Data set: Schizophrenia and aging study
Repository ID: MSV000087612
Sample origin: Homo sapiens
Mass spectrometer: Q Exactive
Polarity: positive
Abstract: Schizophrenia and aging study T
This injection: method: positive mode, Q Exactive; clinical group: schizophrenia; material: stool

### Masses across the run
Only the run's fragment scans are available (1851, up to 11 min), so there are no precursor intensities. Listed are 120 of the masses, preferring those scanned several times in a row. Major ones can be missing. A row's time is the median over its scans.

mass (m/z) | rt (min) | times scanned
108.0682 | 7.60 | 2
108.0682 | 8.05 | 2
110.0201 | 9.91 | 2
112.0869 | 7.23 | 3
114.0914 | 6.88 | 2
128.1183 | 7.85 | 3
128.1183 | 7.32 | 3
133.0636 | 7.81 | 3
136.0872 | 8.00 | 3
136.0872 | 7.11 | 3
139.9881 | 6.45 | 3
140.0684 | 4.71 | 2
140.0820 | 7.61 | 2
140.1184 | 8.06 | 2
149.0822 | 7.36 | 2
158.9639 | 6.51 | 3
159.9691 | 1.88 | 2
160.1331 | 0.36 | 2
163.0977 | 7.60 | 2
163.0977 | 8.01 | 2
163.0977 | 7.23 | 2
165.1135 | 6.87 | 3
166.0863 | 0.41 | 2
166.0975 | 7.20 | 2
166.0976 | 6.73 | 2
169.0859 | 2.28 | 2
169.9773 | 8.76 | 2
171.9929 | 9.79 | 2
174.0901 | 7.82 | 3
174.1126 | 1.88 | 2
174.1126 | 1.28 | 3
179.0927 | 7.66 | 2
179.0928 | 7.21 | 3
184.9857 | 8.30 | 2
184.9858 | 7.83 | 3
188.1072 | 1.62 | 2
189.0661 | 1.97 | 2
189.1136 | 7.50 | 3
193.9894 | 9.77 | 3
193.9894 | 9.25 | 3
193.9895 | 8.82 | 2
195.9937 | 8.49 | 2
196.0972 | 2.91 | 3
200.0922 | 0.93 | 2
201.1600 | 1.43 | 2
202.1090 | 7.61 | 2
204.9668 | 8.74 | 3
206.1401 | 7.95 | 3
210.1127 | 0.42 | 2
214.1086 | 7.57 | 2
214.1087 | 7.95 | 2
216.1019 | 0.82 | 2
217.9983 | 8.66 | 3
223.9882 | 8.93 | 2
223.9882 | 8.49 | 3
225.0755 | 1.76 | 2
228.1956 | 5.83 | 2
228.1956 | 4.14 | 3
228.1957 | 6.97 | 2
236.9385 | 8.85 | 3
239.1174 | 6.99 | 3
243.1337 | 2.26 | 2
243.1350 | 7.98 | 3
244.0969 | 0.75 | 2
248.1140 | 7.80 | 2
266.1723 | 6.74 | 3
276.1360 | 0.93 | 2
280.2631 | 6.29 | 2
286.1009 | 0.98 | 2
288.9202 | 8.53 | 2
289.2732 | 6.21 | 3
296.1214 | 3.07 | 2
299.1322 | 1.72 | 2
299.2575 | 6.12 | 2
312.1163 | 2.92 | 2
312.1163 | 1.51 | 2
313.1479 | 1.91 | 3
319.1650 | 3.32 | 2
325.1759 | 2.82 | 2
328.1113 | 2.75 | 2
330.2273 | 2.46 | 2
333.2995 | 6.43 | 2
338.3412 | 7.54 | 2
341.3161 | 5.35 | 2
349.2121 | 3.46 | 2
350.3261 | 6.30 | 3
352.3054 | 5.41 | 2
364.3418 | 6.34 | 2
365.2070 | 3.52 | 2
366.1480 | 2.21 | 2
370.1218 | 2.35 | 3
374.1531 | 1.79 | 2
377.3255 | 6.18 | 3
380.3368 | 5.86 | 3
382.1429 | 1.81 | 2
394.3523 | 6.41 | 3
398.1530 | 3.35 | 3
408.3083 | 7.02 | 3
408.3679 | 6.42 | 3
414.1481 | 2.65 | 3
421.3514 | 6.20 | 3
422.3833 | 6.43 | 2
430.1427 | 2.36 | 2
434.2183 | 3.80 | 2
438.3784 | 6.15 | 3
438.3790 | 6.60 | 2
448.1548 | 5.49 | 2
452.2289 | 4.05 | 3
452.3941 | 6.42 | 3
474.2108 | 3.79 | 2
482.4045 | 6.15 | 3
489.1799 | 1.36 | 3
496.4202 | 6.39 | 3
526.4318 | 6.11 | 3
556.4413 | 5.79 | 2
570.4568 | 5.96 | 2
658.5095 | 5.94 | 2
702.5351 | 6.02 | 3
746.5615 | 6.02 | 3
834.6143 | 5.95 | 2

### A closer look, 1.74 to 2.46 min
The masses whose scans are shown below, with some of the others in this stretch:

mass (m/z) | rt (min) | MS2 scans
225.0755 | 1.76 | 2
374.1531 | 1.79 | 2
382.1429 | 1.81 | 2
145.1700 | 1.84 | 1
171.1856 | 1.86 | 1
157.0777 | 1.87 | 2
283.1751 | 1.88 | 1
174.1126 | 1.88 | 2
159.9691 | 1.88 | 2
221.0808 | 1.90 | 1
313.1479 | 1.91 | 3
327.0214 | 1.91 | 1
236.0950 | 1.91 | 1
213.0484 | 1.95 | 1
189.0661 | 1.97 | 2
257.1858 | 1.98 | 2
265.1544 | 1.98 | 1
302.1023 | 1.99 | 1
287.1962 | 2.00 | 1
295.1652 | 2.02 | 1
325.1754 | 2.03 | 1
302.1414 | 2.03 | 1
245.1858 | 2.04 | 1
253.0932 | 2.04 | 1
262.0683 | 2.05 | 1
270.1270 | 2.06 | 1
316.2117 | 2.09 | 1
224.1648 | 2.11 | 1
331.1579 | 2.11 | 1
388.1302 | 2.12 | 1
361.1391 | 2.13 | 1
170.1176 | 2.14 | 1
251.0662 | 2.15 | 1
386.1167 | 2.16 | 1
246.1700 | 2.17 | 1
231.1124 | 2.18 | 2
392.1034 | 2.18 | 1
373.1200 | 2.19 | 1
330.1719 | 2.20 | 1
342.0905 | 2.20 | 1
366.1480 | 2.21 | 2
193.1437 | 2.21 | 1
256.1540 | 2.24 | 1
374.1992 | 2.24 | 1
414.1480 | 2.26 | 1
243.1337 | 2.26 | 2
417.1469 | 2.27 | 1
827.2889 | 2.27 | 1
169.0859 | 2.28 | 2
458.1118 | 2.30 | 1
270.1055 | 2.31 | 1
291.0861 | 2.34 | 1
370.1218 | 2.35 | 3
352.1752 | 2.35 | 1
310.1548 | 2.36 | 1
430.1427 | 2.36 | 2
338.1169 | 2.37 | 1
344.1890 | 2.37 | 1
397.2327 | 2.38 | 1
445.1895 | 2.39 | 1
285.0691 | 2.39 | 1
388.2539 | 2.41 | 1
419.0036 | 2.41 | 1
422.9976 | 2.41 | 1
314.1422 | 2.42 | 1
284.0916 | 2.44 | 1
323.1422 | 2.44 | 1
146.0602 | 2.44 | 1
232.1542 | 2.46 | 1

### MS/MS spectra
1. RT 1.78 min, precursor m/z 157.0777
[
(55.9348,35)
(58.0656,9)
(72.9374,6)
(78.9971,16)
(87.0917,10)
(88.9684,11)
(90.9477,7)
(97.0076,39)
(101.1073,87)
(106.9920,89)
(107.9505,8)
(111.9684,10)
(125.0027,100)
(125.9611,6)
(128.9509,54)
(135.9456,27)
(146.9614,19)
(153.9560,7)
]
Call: Unassigned.

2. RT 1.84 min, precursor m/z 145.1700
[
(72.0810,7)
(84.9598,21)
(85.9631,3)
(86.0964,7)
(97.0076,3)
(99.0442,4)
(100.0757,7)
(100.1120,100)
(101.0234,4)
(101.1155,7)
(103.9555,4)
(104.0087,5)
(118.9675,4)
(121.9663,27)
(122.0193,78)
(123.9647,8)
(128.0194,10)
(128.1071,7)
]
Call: C8H21N2+; most likely C8H20N2 as [M+H]+. No structure assigned. Much of the strong signal is not assigned to this ion.

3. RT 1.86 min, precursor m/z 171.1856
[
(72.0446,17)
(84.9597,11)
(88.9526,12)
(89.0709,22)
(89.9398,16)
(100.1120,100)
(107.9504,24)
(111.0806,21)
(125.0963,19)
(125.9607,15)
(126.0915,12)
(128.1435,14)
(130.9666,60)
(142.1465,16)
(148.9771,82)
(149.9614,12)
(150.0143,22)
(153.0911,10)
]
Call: Tentative composition C10H23N2+. A better scan would help confirm this. Much of the strong signal is not assigned to this ion.

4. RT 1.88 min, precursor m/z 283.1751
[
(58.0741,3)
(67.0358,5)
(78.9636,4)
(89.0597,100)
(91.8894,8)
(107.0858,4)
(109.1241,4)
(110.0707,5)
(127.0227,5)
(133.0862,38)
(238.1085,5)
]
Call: [M+H]+ of C12H26O7, probably Hexaethylene glycol, OCCOCCOCCOCCOCCOCCO. Likely class: Organooxygen compounds.
Peak assignments:
- 89.0597 = C4H9O2+ from *CCOCCO
- 107.0858 = C8H11+
- 133.0862 = C6H13O3+ from *CCOCCOCCO
Ranked candidates for C12H26O7 [M+H]+:
- 80% Hexaethylene glycol, OCCOCCOCCOCCOCCOCCO
- 20% something else

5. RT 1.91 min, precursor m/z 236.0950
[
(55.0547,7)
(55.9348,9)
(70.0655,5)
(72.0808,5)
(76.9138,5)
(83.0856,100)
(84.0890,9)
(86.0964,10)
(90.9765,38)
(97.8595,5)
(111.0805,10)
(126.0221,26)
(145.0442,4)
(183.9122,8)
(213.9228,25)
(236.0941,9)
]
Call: C9H18NO4S+; most likely C9H17NO4S as [M+H]+. No structure assigned.
Peak assignments:
- 55.0547 = C4H7+
- 70.0655 = C4H8N+
- 72.0808 = C4H10N+
- 83.0856 = C6H11+
- 86.0964 = C5H12N+
- 111.0805 = C7H11O+
- 126.0221 = C2H8NO3S+
- 236.0941 = precursor
Ranked candidates for C9H17NO4S [M+H]+:
- 15% 2-(cyclohexanecarbonylamino)ethanesulfonic acid, O=C(NCCS(=O)(=O)O)C1CCCCC1 (in silico)
- 85% something else

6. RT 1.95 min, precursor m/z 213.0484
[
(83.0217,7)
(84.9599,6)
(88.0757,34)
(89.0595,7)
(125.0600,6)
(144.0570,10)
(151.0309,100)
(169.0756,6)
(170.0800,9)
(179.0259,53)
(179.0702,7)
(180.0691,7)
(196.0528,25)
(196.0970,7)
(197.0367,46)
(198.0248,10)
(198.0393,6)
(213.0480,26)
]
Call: Small ions: 89.0595 C4H9O2+, 88.0757 C4H10NO+.

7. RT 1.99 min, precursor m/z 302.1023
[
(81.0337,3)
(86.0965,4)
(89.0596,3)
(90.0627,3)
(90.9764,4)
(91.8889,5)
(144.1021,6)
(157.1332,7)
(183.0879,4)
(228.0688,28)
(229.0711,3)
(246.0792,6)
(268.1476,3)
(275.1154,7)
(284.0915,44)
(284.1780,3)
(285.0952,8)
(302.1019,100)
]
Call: Tentative composition C16H16NO5+. A better scan would help confirm this.

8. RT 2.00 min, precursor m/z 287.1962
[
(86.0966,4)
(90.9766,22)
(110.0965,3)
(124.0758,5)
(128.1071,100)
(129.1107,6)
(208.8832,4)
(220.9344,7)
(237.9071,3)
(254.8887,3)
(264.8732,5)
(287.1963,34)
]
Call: Tentative composition C14H27N2O4+. Another ion of the same compound would help confirm this.
Peak assignments:
- 86.0966 = C5H12N+
- 124.0758 = C7H10NO+
- 128.1071 = C7H14NO+
- 287.1963 = precursor

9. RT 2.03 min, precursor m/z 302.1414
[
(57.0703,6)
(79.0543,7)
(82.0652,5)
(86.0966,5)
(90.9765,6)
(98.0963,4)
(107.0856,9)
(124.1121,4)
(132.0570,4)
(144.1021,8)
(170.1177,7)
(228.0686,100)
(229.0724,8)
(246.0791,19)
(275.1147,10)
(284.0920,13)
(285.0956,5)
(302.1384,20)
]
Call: [M+H]+ of C14H23NO4S; a weak lead is Sulfonterol, CC(C)(C)NCC(O)c1ccc(O)c(CS(C)(=O)=O)c1 or something close to it.
Peak assignments:
- 57.0703 = C4H9+
- 79.0543 = C6H7+
- 82.0652 = C5H8N+
- 86.0966 = C5H12N+
- 107.0856 = C8H11+
- 144.1021 = C7H14NO2+
- 170.1177 = C9H16NO2+
- 228.0686 = C10H14NO3S+
- 246.0791 = C10H16NO4S+
Ranked candidates for C14H23NO4S [M+H]+:
- 45% Sulfonterol, CC(C)(C)NCC(O)c1ccc(O)c(CS(C)(=O)=O)c1
- 6% CC(NC(C)(C)C)C(O)c1ccc(O)c(S(C)(=O)=O)c1 (in silico)
- 49% something else

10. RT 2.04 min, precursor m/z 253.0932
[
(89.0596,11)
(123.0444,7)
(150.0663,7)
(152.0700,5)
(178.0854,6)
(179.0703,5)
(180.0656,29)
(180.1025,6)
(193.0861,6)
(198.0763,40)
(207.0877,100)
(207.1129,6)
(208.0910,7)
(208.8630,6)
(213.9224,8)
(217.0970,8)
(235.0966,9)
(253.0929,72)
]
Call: Tentative composition C10H13N4O4+.
Peak assignments:
- 89.0596 = C4H9O2+
- 123.0444 = C7H7O2+
- 150.0663 = C7H8N3O+
- 152.0700 = C8H10NO2+
- 180.0656 = C9H10NO3+
- 198.0763 = C9H12NO4+
- 207.0877 = C9H11N4O2+
- 253.0929 = precursor

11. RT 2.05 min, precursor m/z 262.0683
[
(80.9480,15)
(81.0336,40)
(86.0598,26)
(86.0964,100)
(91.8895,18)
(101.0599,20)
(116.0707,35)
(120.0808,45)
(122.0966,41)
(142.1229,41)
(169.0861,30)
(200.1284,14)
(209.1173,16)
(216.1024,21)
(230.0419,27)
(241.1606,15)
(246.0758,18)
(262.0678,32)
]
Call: Precursor loses CH4O to 230.0419. Small ions: 169.0861 C9H13O3+, 122.0966 C8H12N+, 120.0808 C8H10N+, 116.0707 C5H10NO2+, 101.0599 C5H9O2+, 86.0598 C4H8NO+, 81.0336 C5H5O+. Commonly read as 120.0808 (phenylalanine immonium), though other structures fit. Tentative formulas, best first: C8H17KNO6+, score 0.18.

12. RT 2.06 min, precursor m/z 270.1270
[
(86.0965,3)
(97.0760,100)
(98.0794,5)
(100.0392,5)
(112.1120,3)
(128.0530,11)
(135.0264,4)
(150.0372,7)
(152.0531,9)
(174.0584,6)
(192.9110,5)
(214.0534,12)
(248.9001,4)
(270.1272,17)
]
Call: Small ions: 97.0760 C5H9N2+. Tentative formulas, best first: C12H20N3O2S+, score 0.41.

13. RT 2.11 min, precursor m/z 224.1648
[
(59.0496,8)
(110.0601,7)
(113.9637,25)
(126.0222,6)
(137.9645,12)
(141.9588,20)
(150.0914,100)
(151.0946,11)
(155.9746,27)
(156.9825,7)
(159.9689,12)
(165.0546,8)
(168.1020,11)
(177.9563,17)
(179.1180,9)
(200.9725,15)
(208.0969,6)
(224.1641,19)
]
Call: C13H22NO2+; most likely C13H21NO2 as [M+H]+. No structure assigned.

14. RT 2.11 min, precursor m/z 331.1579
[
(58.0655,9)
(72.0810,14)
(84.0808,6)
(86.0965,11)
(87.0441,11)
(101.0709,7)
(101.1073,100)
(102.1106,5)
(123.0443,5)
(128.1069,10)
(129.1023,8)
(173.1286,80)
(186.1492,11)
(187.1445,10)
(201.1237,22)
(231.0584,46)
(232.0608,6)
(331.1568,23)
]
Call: Tentative composition C17H23N4OS+. Another ion of the same compound would help confirm this.
Peak assignments:
- 58.0655 = C3H8N+
- 72.0810 = C4H10N+
- 84.0808 = C5H10N+
- 86.0965 = C5H12N+
- 101.0709 = C4H9N2O+
- 101.1073 = C5H13N2+
- 128.1069 = C7H14NO+
- 129.1023 = C6H13N2O+
- 231.0584 = C12H11N2OS+
- 331.1568 = precursor

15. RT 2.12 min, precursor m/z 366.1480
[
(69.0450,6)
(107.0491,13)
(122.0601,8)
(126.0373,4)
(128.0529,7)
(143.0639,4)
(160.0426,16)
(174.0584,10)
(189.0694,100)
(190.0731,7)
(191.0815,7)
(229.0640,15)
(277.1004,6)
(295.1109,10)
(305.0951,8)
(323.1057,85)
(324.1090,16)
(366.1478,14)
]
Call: Tentative formulas, best first: C17H24N3O4S+, score 0.87. If right, neutral C17H23N3O4S, [M+H]+. Under C17H24N3O4S+: fragments: 323.1057 C15H19N2O4S+, 305.0951 C15H17N2O3S+, 295.1109 C14H19N2O3S+, 277.1004 C14H17N2O2S+, 229.0640 C9H13N2O3S+, 191.0815 C10H11N2O2+, 174.0584 C7H12NO2S+, 160.0426 C6H10NO2S+, 143.0639 C6H11N2S+, 128.0529 C6H10NS+, 126.0373 C6H8NS+, 122.0601 C7H8NO+, 107.0491 C7H7O+, 69.0450 C3H5N2+.

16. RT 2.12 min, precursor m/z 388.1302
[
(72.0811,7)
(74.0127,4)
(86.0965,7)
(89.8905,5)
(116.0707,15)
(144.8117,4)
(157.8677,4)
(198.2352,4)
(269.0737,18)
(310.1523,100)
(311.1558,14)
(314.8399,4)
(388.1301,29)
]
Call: Small ions: 116.0707 C5H10NO2+, 86.0965 C5H12N+, 72.0811 C4H10N+.

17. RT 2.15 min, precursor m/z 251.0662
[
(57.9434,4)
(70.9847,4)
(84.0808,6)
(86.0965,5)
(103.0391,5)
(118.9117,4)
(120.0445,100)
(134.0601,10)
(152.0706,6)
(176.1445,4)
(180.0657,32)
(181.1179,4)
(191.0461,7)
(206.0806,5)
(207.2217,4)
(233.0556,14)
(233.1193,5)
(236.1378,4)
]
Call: Tentative composition C11H11N2O5+.
Peak assignments:
- 103.0391 = C4H7O3+
- 120.0445 = C7H6NO+
- 134.0601 = C8H8NO+
- 152.0706 = C8H10NO2+
- 180.0657 = C9H10NO3+
- 191.0461 = C9H7N2O3+
- 233.0556 = C11H9N2O4+

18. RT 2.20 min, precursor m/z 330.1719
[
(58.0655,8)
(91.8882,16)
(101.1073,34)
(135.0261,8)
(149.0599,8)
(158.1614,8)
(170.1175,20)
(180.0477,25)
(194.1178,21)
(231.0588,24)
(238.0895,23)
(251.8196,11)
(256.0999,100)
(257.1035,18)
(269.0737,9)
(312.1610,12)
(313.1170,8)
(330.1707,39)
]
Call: Precursor loses H2O to 312.1610. Small ions: 170.1175 C9H16NO2+, 101.1073 C5H13N2+, 58.0655 C3H8N+.

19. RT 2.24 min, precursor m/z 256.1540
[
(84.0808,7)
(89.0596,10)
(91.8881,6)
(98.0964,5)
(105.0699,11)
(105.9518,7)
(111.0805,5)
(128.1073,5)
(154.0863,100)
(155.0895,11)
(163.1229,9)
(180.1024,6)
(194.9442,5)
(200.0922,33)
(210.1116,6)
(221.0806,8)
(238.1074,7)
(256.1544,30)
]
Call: Tentative composition C13H22NO4+.
Peak assignments:
- 84.0808 = C5H10N+
- 89.0596 = C4H9O2+
- 98.0964 = C6H12N+
- 105.0699 = C8H9+
- 111.0805 = C7H11O+
- 128.1073 = C7H14NO+
- 154.0863 = C8H12NO2+
- 180.1024 = C10H14NO2+
- 200.0922 = C9H14NO4+
- 210.1116 = C11H16NO3+
- 256.1544 = precursor
Ranked candidates for C13H21NO4 [M+H]+:
- 24% diethyl 2-(1-cyano-3-methylbutyl)propanedioate, CCOC(=O)C(C(=O)OCC)C(C#N)CC(C)C
- 5% CC(C)(C)OC(=O)C1CC2(CC2)CNC1C(=O)O
- 71% something else

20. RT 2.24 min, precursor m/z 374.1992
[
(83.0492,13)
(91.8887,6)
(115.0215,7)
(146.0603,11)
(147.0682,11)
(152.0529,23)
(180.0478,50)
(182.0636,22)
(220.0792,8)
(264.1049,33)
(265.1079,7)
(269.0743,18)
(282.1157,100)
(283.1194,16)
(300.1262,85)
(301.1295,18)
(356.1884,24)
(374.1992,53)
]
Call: Precursor loses H2O to 356.1884. Small ions: 83.0492 C5H7O+. Tentative formulas, best first: C18H32NO5S+, score 0.47.

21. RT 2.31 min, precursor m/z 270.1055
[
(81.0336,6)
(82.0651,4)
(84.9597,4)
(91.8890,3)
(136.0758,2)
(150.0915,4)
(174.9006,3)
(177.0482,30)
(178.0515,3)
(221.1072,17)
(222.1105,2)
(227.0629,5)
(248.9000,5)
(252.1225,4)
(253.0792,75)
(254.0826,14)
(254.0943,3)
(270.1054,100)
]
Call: Precursor loses NH3 to 253.0792. Tentative formulas, best first: C15H16N3S+, score 0.71; C14H18ClFNO+, score 0.21. If right, neutral C15H15N3S, [M+H]+. Under C15H16N3S+: assigned product ions: 253.0792 C15H13N2S+, 227.0629 C13H11N2S+, 221.1072 C15H13N2+, 177.0482 C9H9N2S+, 82.0651 C5H8N+.

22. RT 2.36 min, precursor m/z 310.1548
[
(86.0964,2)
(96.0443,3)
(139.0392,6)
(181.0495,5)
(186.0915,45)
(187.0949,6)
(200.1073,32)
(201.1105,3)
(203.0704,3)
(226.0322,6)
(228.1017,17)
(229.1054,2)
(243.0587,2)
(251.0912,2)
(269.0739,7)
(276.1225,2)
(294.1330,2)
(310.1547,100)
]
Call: C18H20N3O2+; most likely C18H19N3O2 as [M+H]+. No structure assigned. Likely class: Indoles and derivatives.
Peak assignments:
- 86.0964 = C5H12N+
- 96.0443 = C5H6NO+
- 186.0915 = C12H12NO+
- 200.1073 = C13H14NO+
- 228.1017 = C14H14NO2+
- 310.1547 = precursor
Ranked candidates for C18H19N3O2 [M+H]+:
- 27% Cc1nccn1CC1CCc2c(c3cccc(O)c3n2C)C1=O
- 13% Cc1nccn1CC1CCc2c(c3ccc(O)cc3n2C)C1=O
- 10% Cc1nccn1CC1CCc2c(c3cc(O)ccc3n2C)C1=O
- 50% something else

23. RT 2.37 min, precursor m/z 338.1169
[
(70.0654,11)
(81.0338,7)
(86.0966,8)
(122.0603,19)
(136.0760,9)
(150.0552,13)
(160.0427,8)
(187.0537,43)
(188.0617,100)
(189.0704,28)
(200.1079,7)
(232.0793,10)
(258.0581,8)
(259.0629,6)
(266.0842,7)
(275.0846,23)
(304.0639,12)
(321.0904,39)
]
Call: C15H20N3O4S+; most likely C15H19N3O4S as [M+H]+. No structure assigned.
Peak assignments:
- 70.0654 = C4H8N+
- 81.0338 = C5H5O+
- 86.0966 = C5H12N+
- 122.0603 = C7H8NO+
- 136.0760 = C8H10NO+
- 150.0552 = C8H8NO2+
- 160.0427 = C6H10NO2S+
- 187.0537 = C7H11N2O2S+
- 200.1079 = C13H14NO+
- 232.0793 = C13H14NOS+
- 258.0581 = C14H12NO2S+
- 266.0842 = C13H16NO3S+
- 275.0846 = C14H15N2O2S+
- 321.0904 = C15H17N2O4S+

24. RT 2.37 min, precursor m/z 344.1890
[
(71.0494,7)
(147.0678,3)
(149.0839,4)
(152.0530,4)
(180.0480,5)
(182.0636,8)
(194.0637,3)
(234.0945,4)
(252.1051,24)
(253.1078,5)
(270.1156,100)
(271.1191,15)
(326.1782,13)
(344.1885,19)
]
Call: C17H30NO4S+; most likely C17H29NO4S as [M+H]+. No structure assigned.
Peak assignments:
- 71.0494 = C4H7O+
- 180.0480 = C9H10NOS+
- 182.0636 = C9H12NOS+
- 270.1156 = C13H20NO3S+
- 326.1782 = C17H28NO3S+
- 344.1885 = precursor

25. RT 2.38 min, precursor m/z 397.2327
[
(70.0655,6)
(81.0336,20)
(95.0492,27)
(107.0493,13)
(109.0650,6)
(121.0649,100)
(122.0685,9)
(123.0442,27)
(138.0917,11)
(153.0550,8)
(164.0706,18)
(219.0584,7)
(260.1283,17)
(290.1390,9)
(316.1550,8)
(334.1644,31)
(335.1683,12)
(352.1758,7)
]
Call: Small ions: 153.0550 C8H9O3+, 138.0917 C8H12NO+, 123.0442 C7H7O2+, 121.0649 C8H9O+, 109.0650 C7H9O+, 107.0493 C7H7O+, 95.0492 C6H7O+, 81.0336 C5H5O+, 70.0655 C4H8N+. Tentative formulas, best first: C20H33N2O6+, score 0.38.

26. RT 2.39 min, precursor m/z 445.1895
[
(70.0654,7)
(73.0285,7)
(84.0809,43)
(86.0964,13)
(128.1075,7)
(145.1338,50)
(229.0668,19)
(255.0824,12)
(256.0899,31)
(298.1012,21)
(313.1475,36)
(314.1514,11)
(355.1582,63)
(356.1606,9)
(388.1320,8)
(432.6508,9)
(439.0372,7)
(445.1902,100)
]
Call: Tentative composition C22H29N4O4S+.
Peak assignments:
- 70.0654 = C4H8N+
- 73.0285 = C3H5O2+
- 84.0809 = C5H10N+
- 86.0964 = C5H12N+
- 128.1075 = C7H14NO+
- 145.1338 = C7H17N2O+
- 229.0668 = C12H11N3S+•
- 255.0824 = C14H13N3S+•
- 256.0899 = C14H14N3S+
- 298.1012 = C16H16N3OS+
- 355.1582 = C19H23N4OS+
- 388.1320 = C19H22N3O4S+
- 445.1902 = precursor
Ranked candidates for C22H28N4O4S [M+H]+:
- 13% Cc1cc2c(s1)N(C1OCC(O)C(O)C1O)c1ccccc1N=C2N1CCN(C)CC1 (in silico)
- 87% something else

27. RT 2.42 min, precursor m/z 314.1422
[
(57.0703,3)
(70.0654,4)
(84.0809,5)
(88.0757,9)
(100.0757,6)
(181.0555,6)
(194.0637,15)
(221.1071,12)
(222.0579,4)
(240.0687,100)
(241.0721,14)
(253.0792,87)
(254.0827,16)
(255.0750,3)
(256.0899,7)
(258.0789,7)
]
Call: Small ions: 100.0757 C5H10NO+, 88.0757 C4H10NO+.

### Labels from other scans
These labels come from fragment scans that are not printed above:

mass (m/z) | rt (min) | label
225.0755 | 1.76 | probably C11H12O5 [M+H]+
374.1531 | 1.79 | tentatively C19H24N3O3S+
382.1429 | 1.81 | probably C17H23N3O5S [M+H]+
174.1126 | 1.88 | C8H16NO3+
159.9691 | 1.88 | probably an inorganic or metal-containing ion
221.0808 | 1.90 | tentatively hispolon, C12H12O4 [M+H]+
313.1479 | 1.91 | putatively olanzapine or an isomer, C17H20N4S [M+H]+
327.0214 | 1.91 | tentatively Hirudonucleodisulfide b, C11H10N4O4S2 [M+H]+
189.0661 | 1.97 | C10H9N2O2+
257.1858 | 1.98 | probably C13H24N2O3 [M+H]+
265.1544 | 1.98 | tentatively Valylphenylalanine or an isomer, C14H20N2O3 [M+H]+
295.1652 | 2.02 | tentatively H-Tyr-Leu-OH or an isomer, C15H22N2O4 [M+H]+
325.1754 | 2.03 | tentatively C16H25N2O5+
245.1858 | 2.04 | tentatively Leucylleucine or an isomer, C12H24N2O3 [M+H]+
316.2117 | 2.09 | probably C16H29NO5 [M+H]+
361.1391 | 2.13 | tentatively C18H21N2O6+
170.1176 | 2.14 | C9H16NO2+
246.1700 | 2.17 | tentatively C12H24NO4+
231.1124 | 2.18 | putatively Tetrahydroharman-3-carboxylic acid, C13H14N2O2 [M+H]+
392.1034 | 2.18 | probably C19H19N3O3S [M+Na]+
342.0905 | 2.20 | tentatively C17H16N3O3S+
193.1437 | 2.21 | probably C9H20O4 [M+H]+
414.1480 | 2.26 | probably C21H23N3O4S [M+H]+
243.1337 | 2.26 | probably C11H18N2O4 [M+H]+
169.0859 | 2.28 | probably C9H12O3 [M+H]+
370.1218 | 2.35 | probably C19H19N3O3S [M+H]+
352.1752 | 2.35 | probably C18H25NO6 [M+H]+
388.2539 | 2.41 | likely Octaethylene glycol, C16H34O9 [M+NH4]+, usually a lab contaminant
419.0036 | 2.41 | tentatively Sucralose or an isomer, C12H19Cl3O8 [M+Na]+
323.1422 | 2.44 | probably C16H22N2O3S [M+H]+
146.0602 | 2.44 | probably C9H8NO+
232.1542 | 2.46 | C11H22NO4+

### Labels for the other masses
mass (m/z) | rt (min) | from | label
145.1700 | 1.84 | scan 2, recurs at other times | probably C8H20N2 [M+H]+ (the spectrum may be mixed) (perhaps background, or a peak's tail)
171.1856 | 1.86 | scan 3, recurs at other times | tentatively C10H23N2+ (the spectrum may be mixed) (perhaps background, or a peak's tail)
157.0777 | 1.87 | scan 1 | unlabelled
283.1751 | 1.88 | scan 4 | likely Hexaethylene glycol, C12H26O7 [M+H]+, usually a lab contaminant
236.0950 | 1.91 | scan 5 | probably C9H17NO4S [M+H]+
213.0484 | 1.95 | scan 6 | unlabelled
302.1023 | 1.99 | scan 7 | tentatively C16H16NO5+
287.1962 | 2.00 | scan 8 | tentatively C14H27N2O4+
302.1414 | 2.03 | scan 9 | tentatively Sulfonterol or an isomer, C14H23NO4S [M+H]+
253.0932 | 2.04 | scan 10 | tentatively C10H13N4O4+
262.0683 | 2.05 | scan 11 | unlabelled
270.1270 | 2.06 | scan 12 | unlabelled
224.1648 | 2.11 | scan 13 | probably C13H21NO2 [M+H]+
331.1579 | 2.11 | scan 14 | tentatively C17H23N4OS+
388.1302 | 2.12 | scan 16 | unlabelled
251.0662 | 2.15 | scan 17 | tentatively C11H11N2O5+
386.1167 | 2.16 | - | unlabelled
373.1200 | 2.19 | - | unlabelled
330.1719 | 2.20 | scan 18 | unlabelled
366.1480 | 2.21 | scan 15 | unlabelled
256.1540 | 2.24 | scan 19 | tentatively C13H22NO4+
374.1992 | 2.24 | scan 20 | unlabelled
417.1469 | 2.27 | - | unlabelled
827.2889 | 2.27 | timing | probably [2M+H]+ of the molecule that gives 414.1480 (C21H23N3O4S)
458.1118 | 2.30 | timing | probably [M+2Na-H]+ of the molecule that gives 414.1480 (C21H23N3O4S)
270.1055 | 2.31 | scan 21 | unlabelled
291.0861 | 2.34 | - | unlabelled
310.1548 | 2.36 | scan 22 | probably C18H19N3O2 [M+H]+
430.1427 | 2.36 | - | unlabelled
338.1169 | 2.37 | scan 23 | probably C15H19N3O4S [M+H]+
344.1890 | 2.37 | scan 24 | probably C17H29NO4S [M+H]+
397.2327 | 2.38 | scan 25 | unlabelled
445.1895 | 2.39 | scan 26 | tentatively C22H29N4O4S+
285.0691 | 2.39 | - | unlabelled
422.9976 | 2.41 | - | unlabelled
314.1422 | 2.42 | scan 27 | unlabelled
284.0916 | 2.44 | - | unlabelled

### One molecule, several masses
- At 2.26 min, 3 masses probably come from one molecule, C21H23N3O4S: 414.1480 [M+H]+, 458.1118 [M+2Na-H]+ and 827.2889 [2M+H]+.